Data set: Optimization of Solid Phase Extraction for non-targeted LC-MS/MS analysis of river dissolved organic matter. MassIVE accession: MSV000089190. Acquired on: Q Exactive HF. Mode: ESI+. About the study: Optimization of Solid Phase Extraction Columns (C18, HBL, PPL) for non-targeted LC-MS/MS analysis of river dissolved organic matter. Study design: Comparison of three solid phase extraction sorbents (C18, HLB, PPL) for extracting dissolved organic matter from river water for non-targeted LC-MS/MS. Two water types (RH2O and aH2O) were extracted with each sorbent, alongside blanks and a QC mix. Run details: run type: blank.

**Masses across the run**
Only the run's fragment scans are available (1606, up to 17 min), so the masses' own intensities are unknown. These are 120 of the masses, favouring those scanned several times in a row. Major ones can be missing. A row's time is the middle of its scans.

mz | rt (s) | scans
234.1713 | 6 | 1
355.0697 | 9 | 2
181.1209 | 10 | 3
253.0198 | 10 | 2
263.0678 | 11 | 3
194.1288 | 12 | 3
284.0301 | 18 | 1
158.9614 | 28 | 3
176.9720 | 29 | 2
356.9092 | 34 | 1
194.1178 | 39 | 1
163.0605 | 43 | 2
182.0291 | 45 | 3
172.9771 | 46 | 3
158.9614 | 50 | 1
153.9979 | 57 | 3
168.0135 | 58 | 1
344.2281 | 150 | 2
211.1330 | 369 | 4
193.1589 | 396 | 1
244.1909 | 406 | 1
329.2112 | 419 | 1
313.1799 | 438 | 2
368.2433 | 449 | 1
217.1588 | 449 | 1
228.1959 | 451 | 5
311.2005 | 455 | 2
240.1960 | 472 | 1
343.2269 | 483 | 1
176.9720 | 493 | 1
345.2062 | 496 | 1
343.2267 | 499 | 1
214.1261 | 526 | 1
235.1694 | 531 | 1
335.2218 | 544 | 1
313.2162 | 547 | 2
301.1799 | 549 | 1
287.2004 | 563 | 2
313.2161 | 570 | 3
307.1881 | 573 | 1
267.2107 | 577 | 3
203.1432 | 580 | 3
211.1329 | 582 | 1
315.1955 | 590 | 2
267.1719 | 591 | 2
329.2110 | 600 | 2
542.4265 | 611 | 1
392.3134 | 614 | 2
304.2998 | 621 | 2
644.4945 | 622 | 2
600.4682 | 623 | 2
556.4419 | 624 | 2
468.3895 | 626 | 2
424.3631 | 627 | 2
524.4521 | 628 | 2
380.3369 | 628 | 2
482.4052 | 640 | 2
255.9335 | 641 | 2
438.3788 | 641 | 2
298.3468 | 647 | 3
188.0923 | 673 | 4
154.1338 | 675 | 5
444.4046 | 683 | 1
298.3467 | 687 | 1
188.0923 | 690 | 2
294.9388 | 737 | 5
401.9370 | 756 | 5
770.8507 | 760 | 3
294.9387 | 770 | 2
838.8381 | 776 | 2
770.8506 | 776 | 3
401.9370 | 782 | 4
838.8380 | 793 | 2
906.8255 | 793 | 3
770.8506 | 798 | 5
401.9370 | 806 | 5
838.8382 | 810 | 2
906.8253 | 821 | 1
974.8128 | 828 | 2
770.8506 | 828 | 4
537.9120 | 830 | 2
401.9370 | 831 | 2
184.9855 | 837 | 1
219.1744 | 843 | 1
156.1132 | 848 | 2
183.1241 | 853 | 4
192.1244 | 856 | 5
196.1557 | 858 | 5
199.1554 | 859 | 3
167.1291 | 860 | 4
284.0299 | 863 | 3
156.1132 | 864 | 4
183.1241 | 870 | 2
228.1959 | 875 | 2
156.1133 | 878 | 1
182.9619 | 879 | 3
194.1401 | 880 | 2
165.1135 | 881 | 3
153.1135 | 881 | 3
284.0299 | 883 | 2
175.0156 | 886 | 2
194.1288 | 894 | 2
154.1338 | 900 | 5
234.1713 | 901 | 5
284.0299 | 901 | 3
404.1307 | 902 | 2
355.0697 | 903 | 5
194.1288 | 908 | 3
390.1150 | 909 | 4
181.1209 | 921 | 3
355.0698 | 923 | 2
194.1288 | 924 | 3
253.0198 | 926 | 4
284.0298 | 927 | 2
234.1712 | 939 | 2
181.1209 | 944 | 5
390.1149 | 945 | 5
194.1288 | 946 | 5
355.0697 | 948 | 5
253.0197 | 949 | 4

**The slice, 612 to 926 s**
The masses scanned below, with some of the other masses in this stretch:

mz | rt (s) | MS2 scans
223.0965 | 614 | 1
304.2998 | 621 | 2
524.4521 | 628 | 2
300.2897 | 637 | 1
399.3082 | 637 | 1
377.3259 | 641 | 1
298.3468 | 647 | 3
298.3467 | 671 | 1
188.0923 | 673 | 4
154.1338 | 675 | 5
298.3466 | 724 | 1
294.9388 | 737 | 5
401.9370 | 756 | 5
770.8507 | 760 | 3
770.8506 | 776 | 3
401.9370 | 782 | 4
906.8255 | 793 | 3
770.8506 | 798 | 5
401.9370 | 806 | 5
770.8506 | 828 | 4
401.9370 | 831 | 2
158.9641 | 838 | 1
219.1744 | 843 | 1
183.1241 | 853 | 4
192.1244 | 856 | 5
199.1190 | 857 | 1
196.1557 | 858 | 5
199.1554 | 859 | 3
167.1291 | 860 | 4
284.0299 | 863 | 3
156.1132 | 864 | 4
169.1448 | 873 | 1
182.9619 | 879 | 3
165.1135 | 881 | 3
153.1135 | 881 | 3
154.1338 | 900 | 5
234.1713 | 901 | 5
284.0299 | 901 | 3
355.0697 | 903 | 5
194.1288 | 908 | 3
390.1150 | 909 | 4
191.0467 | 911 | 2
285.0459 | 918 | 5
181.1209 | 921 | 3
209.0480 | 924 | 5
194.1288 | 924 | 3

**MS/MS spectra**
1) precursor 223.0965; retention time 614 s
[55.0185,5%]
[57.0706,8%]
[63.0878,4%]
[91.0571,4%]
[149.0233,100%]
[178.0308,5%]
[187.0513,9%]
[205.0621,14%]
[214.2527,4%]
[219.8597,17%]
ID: Ion C12H15O4+, likely [M+H]+ of C12H14O4; structure open. Likely class: Benzene and substituted derivatives.
Peak assignments:
  149.0233 C8H5O3+ (C4H10O lost)
  57.0706 C4H9+
  55.0185 C3H3O+
Structure candidates for C12H14O4 [M+H]+, most likely first:
  Diethyl phthalate, CCOC(=O)c1ccccc1C(=O)OCC: 0.35
  Monobutyl phthalate, CCCCOC(=O)c1ccccc1C(=O)O: 0.06
  other: 0.59

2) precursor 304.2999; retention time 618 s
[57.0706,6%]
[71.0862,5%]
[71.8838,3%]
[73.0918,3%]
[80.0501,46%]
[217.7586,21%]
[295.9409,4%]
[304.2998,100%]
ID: Cetylpyridinium, CCCCCCCCCCCCCCCC[n+]1ccccc1 or a close isomer (C21H38N, [M]+). Likely class: Pyridines and derivatives.
Peak assignments:
  304.2998 precursor
  80.0501 C5H6N+
  71.0862 C5H11+
  57.0706 C4H9+

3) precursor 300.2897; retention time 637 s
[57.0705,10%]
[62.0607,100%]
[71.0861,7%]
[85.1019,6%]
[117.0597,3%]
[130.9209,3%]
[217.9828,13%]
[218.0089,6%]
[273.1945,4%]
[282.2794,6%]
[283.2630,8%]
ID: Lipid: NAE 16:0 (C18H37NO2, [M+H]+). The spectrum gives chain length, not branching or attachment site.
Peak assignments:
  282.2794 C18H36NO+ (H2O lost)
  85.1019 C6H13+
  71.0861 C5H11+
  62.0607 C2H8NO+
  57.0705 C4H9+

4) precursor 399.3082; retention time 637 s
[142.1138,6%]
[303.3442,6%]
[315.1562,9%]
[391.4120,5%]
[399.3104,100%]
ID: Ion formula C21H44NaO5+; adduct and structure open. This ion alone may not settle the call.

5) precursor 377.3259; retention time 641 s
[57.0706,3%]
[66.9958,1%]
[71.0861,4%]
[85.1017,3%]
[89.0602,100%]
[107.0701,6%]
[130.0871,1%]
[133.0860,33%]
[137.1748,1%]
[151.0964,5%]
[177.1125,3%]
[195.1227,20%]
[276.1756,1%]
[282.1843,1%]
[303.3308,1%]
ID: Tentatively 2-[2-[2-(2-tridecoxyethoxy)ethoxy]ethoxy]ethanol, CCCCCCCCCCCCCOCCOCCOCCOCCO or a related isomer (C21H44O5, [M+H]+). Likely class: Organooxygen compounds.
Peak assignments:
  195.1227 C8H19O5+
  151.0964 C6H15O4+
  107.0701 C4H11O3+
  71.0861 C5H11+

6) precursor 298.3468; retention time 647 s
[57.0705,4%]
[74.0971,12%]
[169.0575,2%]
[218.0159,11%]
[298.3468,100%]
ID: Ion formula C20H44N+; adduct and structure open. Likely class: Organonitrogen compounds.
Peak assignments:
  298.3468 precursor
  74.0971 C4H12N+
  57.0705 C4H9+

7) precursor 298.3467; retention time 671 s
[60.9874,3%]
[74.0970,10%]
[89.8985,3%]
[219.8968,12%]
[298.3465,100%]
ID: Ion formula C20H44N+; adduct and structure open.

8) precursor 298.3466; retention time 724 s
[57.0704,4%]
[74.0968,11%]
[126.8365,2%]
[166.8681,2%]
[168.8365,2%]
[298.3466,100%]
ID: Ion formula C20H44N+; adduct and structure open. Likely class: Organonitrogen compounds.
Peak assignments:
  298.3466 precursor
  74.0968 C4H12N+
  57.0704 C4H9+

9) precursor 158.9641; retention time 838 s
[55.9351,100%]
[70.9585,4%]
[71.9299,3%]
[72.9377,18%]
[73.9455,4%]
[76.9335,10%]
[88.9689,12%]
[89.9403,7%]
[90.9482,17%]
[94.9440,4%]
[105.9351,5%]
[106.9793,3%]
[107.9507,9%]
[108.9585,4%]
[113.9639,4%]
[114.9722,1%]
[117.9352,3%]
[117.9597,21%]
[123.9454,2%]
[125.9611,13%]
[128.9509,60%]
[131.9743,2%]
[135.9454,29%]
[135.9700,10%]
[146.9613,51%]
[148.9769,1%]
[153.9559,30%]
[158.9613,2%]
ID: Reads as salt cluster ion.

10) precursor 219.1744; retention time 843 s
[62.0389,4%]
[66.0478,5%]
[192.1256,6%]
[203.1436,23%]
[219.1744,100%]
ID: Ion formula C15H23O+; adduct and structure open.
Peak assignments:
  219.1744 precursor
  203.1436 C14H19O+ (CH4 lost)

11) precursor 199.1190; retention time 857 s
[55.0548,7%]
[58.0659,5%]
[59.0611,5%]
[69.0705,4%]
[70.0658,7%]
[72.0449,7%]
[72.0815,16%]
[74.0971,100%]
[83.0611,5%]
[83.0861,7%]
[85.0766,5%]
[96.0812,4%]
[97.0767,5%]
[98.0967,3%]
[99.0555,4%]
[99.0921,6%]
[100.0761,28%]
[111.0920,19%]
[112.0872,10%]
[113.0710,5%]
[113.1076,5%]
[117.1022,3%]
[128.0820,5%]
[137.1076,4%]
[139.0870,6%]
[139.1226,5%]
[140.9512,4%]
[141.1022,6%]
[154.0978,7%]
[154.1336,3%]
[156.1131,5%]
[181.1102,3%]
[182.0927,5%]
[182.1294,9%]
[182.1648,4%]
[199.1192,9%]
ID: Ion formula C8H15N4O2+; adduct and structure open.
Peak assignments:
  199.1192 precursor
  182.0927 C8H12N3O2+ (NH3 lost)
  156.1131 C7H14N3O+ (HNCO lost)
  154.0978 C7H12N3O+ (CH3NO lost)
  141.1022 C7H13N2O+ (CH2N2O lost)
  139.0870 C7H11N2O+ (CH4N2O lost)
  128.0820 C5H10N3O+ (C3H5NO lost)
  113.1076 C6H13N2+ (C2H2N2O2 lost)
  113.0710 C5H9N2O+ (C3H6N2O lost)
  112.0872 C5H10N3+ (C3H5NO2 lost)
  111.0920 C6H11N2+ (C2H4N2O2 lost)
  100.0761 C5H10NO+ (C3H5N3O lost)
  99.0921 C5H11N2+
  97.0767 C5H9N2+
  96.0812 C6H10N+
  85.0766 C4H9N2+
  83.0861 C6H11+
  83.0611 C4H7N2+
  74.0971 C4H12N+
  72.0815 C4H10N+
  72.0449 C3H6NO+
  70.0658 C4H8N+
  59.0611 C2H7N2+
  58.0659 C3H8N+
  55.0548 C4H7+

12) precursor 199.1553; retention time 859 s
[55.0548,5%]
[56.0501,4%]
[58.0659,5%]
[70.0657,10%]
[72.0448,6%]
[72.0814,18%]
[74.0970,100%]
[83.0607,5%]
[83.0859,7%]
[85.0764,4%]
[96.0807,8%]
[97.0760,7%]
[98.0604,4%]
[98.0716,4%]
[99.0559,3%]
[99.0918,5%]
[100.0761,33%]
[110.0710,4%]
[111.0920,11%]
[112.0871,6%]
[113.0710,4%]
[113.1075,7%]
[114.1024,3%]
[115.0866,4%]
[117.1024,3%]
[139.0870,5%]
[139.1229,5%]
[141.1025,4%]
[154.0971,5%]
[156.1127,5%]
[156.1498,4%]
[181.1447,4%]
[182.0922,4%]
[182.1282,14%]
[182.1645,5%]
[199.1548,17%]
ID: Ion formula C9H19N4O+; adduct and structure open.
Peak assignments:
  199.1548 precursor
  181.1447 C9H17N4+ (H2O lost)
  156.1498 C8H18N3+ (HNCO lost)
  156.1127 C7H14N3O+ (C2H5N lost)
  154.0971 C7H12N3O+ (C2H7N lost)
  139.1229 C8H15N2+ (CH4N2O lost)
  139.0870 C7H11N2O+ (C2H8N2 lost)
  115.0866 C5H11N2O+ (C4H8N2 lost)
  113.1075 C6H13N2+ (C3H6N2O lost)
  112.0871 C5H10N3+ (C4H9NO lost)
  111.0920 C6H11N2+ (C3H8N2O lost)
  110.0710 C5H8N3+ (C4H11NO lost)
  100.0761 C5H10NO+ (C4H9N3 lost)
  99.0918 C5H11N2+
  98.0604 C5H8NO+
  97.0760 C5H9N2+
  96.0807 C6H10N+
  85.0764 C4H9N2+
  83.0859 C6H11+
  83.0607 C4H7N2+
  74.0970 C4H12N+
  72.0814 C4H10N+
  72.0448 C3H6NO+
  70.0657 C4H8N+
  58.0659 C3H8N+
  55.0548 C4H7+

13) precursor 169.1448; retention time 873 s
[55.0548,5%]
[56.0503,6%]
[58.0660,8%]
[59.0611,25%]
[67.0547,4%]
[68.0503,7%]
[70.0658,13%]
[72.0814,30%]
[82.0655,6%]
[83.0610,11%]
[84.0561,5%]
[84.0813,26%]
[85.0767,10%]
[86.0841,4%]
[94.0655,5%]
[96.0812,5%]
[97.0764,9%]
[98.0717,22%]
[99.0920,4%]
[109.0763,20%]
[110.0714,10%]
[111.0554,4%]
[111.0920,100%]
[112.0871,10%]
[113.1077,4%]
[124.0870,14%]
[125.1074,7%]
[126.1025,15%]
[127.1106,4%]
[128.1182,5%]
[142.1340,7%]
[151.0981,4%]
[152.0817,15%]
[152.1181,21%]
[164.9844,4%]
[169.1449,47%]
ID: Ion formula C8H17N4+; adduct and structure open.
Peak assignments:
  169.1449 precursor
  152.1181 C8H14N3+ (NH3 lost)
  142.1340 C7H16N3+ (HCN lost)
  128.1182 C6H14N3+ (C2H3N lost)
  126.1025 C6H12N3+ (C2H5N lost)
  125.1074 C7H13N2+ (CH4N2 lost)
  124.0870 C6H10N3+ (C2H7N lost)
  113.1077 C6H13N2+ (C2H4N2 lost)
  112.0871 C5H10N3+ (C3H7N lost)
  111.0920 C6H11N2+ (C2H6N2 lost)
  110.0714 C5H8N3+ (C3H9N lost)
  109.0763 C6H9N2+ (C2H8N2 lost)
  98.0717 C4H8N3+ (C4H9N lost)
  97.0764 C5H9N2+ (C3H8N2 lost)
  96.0812 C6H10N+ (C2H7N3 lost)
  94.0655 C6H8N+ (C2H9N3 lost)
  85.0767 C4H9N2+ (C4H8N2 lost)
  84.0813 C5H10N+ (C3H7N3 lost)
  84.0561 C3H6N3+ (C5H11N lost)
  83.0610 C4H7N2+ (C4H10N2 lost)
  82.0655 C5H8N+ (C3H9N3 lost)
  72.0814 C4H10N+ (C4H7N3 lost)
  70.0658 C4H8N+ (C4H9N3 lost)
  68.0503 C4H6N+
  67.0547 C5H7+
  59.0611 C2H7N2+
  58.0660 C3H8N+
  56.0503 C3H6N+
  55.0548 C4H7+

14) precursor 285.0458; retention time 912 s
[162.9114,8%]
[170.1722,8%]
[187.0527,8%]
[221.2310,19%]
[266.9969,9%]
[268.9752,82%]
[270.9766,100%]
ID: Reads as inorganic or metal-containing ion.

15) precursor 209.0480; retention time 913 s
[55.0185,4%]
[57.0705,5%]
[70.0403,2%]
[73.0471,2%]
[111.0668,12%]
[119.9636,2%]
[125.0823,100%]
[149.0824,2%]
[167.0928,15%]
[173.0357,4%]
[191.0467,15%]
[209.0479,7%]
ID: Low-mass fragments fit 111.0668 C4H7N4+.

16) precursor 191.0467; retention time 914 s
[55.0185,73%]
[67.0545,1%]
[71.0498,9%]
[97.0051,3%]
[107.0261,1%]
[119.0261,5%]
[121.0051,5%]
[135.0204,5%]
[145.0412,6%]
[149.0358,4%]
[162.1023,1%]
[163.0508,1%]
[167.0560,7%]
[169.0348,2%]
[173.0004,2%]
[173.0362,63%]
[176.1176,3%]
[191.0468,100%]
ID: Best ion formula, uncertain: C7H12O4P+.
Peak assignments:
  191.0468 precursor
  173.0362 C7H10O3P+ (H2O lost)
  149.0358 C5H10O3P+ (C2H2O lost)
  135.0204 C4H8O3P+ (C3H4O lost)
  121.0051 C3H6O3P+ (C4H6O lost)
  97.0051 CH6O3P+ (C6H6O lost)
  71.0498 C4H7O+
  55.0185 C3H3O+

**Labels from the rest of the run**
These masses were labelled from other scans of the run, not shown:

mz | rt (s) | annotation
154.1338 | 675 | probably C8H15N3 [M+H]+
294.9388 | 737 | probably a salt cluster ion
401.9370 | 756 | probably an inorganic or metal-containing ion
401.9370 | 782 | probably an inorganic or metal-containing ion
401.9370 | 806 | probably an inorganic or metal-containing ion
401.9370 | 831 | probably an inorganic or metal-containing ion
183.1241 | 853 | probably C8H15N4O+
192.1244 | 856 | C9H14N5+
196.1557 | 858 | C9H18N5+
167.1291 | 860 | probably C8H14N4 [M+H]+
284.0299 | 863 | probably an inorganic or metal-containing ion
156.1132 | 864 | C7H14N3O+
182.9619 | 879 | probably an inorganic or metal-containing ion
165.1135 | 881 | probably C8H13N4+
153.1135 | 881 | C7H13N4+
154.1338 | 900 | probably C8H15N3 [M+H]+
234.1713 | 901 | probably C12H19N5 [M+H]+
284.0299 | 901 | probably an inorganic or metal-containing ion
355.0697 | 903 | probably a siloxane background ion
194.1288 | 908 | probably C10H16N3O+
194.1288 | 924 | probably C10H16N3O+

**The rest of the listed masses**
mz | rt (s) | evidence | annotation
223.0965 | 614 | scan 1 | probably C12H14O4 [M+H]+
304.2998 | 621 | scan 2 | Cetylpyridinium or an isomer, C21H38N [M]+, usually a lab contaminant
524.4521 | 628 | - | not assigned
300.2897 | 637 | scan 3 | NAE 16:0, C18H37NO2 [M+H]+
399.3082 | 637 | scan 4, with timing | probably [M+Na]+ of the molecule that gives 377.3259 (C21H44O5), usually a lab contaminant
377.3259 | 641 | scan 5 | tentatively 2-[2-[2-(2-tridecoxyethoxy)ethoxy]ethoxy]ethanol or an isomer, C21H44O5 [M+H]+, usually a lab contaminant
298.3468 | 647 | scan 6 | C20H44N+
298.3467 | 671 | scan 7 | probably C20H44N+
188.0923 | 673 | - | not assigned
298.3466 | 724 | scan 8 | C20H44N+
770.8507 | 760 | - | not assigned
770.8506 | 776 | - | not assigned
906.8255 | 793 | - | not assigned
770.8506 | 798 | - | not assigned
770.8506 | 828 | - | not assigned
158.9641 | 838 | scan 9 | probably a salt cluster ion
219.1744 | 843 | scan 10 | C15H23O+
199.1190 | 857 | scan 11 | C8H15N4O2+
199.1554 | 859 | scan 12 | C9H19N4O+
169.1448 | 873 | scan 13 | C8H17N4+
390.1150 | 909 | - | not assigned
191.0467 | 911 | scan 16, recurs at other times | tentatively C7H12O4P+ (perhaps background, or a peak's tail)
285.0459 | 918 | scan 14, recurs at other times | probably an inorganic or metal-containing ion (perhaps background, or a peak's tail)
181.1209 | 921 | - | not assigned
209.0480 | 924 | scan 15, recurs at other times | not assigned (perhaps background, or a peak's tail)

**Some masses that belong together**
- At 641 s, 2 masses probably come from one molecule, tentatively 2-[2-[2-(2-tridecoxyethoxy)ethoxy]ethoxy]ethanol or an isomer (C21H44O5), usually a lab contaminant: 377.3259 [M+H]+ and 399.3082 [M+Na]+.